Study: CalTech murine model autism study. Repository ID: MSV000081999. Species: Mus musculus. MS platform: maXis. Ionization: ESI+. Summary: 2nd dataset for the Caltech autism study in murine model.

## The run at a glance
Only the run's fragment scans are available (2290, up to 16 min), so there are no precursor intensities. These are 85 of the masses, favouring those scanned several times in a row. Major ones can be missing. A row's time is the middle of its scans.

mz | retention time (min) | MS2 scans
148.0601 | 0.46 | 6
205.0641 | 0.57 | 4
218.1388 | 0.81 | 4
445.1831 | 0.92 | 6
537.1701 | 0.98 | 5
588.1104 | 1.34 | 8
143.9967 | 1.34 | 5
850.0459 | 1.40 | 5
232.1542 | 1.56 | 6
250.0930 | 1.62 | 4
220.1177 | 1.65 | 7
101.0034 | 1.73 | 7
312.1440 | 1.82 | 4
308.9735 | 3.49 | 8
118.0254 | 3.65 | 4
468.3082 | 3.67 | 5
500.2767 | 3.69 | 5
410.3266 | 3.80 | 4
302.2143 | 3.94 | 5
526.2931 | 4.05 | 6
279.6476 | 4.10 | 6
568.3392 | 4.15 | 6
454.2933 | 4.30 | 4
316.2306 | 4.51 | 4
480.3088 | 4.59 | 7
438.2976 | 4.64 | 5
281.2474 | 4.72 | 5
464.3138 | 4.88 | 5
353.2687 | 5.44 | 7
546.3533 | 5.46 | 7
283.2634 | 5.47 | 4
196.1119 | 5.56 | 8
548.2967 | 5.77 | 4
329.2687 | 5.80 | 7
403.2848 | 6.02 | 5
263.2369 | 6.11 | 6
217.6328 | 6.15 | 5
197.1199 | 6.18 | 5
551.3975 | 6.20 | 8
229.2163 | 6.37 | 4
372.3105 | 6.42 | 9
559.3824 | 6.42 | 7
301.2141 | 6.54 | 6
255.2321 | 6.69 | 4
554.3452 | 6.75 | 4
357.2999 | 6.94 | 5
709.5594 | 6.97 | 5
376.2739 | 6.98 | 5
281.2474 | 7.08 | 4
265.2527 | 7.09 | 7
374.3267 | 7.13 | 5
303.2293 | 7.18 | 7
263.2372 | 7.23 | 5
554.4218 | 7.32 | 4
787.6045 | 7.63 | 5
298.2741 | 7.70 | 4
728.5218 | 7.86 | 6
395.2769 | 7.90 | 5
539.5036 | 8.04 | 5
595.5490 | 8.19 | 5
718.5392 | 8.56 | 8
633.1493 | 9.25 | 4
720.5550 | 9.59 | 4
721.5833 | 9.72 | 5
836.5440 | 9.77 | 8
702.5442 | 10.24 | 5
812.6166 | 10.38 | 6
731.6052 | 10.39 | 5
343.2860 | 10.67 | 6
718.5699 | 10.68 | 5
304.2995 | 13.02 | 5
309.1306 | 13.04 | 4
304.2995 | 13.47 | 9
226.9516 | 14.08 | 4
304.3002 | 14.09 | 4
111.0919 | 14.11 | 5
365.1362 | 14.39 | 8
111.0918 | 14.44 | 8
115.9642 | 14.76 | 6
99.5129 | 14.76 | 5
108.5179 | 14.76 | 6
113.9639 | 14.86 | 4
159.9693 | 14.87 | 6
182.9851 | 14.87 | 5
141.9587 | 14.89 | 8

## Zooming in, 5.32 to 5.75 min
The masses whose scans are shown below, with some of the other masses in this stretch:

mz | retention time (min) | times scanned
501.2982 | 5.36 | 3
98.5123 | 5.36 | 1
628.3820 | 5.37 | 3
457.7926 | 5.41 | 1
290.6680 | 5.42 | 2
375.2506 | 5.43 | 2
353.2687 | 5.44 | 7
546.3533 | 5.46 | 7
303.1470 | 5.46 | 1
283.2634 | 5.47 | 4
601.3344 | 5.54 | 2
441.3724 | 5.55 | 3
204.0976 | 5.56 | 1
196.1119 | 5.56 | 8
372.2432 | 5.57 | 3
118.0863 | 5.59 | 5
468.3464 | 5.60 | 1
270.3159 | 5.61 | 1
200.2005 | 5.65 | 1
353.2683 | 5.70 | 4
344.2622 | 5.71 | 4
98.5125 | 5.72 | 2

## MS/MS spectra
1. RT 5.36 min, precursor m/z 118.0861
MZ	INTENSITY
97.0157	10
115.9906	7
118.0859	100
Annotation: Composition C5H12NO2+; not identified further. A better scan would help confirm this.

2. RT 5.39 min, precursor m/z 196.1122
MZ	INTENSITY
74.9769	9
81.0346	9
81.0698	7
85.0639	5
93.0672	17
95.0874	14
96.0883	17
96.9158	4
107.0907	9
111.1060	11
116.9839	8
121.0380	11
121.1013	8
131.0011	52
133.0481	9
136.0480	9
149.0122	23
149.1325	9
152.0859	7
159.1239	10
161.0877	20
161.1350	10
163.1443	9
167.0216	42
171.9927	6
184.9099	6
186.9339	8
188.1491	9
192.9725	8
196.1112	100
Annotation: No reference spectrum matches. No confident formula.

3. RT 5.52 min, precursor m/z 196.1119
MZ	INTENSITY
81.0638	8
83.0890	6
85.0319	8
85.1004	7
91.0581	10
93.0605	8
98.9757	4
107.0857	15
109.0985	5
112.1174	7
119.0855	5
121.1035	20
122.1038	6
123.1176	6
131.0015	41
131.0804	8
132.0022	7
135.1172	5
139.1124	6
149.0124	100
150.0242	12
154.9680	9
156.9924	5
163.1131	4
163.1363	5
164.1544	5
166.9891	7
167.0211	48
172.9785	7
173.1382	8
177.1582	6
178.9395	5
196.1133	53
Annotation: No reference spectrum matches. No confident formula. Fragments with one fitting formula: 139.1124 C9H15O+, 123.1176 C9H15+.

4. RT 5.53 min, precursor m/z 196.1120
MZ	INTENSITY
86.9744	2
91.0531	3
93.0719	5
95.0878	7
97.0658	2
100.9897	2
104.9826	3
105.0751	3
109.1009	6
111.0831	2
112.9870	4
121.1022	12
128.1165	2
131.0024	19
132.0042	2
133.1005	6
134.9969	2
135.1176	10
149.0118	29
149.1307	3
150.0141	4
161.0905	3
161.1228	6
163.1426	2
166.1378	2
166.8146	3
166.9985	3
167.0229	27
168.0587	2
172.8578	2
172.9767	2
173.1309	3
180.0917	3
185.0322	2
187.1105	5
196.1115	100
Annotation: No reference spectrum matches. No confident formula. Fragments with one fitting formula: 135.1176 C10H15+.

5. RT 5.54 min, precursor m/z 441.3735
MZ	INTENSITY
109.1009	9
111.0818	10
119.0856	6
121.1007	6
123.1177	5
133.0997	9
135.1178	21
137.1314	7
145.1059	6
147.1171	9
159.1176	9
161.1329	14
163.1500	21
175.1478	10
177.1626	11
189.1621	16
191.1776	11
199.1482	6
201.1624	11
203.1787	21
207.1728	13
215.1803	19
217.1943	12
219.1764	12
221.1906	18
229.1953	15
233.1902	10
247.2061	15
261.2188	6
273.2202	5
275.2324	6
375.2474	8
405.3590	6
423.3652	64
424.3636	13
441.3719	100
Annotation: Composition C30H49O2+; not identified further. A better scan would help confirm this.

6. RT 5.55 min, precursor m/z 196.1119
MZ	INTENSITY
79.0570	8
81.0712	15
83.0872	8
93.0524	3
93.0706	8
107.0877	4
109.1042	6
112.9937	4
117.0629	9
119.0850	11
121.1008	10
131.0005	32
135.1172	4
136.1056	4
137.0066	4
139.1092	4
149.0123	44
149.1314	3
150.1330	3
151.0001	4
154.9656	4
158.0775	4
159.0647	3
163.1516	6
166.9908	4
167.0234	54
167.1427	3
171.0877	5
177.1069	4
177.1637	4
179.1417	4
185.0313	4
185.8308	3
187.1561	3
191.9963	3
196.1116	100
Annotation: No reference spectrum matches. No confident formula. Fragments with one fitting formula: 93.0706 C7H9+.

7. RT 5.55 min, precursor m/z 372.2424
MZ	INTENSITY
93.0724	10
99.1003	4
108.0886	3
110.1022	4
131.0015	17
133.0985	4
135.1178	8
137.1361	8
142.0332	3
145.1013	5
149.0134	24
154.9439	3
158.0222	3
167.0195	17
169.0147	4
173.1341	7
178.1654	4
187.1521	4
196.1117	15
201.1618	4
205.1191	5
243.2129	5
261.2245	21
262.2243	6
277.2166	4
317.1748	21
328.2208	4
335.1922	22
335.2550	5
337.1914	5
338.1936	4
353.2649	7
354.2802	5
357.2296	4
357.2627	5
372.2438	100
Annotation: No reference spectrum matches. No confident formula. Fragments with one fitting formula: 145.1013 C11H13+.

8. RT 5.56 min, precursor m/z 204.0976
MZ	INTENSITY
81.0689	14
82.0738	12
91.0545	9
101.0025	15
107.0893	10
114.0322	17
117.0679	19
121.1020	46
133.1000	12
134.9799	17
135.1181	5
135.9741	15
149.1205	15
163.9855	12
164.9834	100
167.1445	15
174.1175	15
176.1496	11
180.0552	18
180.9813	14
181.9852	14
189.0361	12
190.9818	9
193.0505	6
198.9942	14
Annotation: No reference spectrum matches. No confident formula.

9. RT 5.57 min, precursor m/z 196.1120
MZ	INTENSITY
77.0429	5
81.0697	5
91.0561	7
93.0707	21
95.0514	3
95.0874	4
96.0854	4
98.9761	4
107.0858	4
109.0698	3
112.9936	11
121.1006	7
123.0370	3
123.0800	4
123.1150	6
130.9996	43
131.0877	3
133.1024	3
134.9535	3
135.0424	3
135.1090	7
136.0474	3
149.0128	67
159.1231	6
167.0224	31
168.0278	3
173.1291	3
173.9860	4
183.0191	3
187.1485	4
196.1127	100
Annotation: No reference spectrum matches. No confident formula.

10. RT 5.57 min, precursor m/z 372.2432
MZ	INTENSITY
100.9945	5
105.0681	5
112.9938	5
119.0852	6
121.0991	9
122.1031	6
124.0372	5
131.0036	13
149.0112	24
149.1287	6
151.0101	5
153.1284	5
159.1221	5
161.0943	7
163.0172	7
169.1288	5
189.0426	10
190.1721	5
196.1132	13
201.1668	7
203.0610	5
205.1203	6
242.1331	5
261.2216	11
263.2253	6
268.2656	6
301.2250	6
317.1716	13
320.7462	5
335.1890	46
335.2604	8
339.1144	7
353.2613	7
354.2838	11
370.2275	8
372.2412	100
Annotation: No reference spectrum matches. No confident formula. Fragments with one fitting formula: 149.1287 C6H17N2O2+, 119.0852 C9H11+.

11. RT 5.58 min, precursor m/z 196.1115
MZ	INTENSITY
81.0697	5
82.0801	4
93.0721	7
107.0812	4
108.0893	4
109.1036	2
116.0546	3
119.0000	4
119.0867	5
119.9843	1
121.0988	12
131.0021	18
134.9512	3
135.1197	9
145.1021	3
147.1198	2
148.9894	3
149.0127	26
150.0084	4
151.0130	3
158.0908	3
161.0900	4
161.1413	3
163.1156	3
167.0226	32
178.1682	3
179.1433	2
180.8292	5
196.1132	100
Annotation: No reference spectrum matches. No confident formula. Fragments with one fitting formula: 107.0812 C3H11N2O2+, 81.0697 C6H9+.

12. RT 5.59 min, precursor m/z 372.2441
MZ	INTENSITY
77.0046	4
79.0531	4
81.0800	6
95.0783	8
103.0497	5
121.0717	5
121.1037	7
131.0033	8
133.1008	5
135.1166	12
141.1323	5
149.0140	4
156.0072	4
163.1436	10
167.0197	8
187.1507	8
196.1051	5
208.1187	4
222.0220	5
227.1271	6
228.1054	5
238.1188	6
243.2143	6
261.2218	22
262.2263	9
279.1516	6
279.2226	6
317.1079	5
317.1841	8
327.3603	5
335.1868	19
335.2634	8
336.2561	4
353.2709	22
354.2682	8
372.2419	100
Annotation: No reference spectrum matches. No confident formula. Fragments with one fitting formula: 135.1166 C10H15+, 133.1008 C10H13+, 103.0497 C3H7N2O2+.

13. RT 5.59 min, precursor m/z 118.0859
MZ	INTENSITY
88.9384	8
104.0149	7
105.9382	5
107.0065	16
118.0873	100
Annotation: Best ion formula, uncertain: C5H12NO2+.

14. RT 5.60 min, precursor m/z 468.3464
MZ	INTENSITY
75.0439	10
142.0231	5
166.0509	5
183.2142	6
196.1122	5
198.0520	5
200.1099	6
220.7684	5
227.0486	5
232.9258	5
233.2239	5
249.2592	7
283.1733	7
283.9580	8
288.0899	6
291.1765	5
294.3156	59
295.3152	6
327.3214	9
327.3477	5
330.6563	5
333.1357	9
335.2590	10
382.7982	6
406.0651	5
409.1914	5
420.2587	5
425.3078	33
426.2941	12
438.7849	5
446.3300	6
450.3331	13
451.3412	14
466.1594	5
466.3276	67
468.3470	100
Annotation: Best ion formula, uncertain: C23H51NO6P+. A better scan would help confirm this.

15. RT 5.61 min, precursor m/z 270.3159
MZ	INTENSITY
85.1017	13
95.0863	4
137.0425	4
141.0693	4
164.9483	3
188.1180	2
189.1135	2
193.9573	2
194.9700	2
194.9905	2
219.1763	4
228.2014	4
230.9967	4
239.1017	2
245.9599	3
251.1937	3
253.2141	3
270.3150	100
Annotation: Composition C18H40N+; not identified further.

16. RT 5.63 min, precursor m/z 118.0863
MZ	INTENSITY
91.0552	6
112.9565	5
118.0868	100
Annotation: Best ion formula, uncertain: C5H12NO2+. A better scan would help confirm this.

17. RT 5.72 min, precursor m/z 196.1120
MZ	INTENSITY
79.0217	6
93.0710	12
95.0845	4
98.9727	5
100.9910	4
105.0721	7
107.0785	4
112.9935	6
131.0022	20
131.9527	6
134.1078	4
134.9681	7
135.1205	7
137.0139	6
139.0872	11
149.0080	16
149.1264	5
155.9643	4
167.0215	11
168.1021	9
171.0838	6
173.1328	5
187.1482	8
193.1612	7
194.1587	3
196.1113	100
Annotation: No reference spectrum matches. No confident formula.

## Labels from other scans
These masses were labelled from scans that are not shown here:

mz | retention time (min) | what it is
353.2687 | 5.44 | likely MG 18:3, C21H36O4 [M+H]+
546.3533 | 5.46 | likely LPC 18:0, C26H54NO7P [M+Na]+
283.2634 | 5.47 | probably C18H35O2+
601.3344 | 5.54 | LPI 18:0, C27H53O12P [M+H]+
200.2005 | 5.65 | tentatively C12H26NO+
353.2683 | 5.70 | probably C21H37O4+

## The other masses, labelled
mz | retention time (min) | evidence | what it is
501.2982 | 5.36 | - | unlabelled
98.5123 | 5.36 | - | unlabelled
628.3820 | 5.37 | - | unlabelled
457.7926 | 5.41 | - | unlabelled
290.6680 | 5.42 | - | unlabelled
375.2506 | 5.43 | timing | probably [M+Na]+ of the molecule that gives 353.2687 (likely MG 18:3)
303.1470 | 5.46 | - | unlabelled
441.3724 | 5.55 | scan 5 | probably C30H49O2+
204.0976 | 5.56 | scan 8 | unlabelled
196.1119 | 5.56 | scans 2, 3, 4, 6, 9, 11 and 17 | unlabelled
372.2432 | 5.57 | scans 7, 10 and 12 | unlabelled
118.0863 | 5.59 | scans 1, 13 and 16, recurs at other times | probably C5H12NO2+ (perhaps background, or a peak's tail)
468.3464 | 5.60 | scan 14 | tentatively C23H51NO6P+
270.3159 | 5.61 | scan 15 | probably C18H40N+
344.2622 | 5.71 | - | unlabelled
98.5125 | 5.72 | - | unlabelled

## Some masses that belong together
- At 5.44 min, 2 masses probably come from one molecule, likely MG 18:3 (C21H36O4): 353.2687 [M+H]+ and 375.2506 [M+Na]+.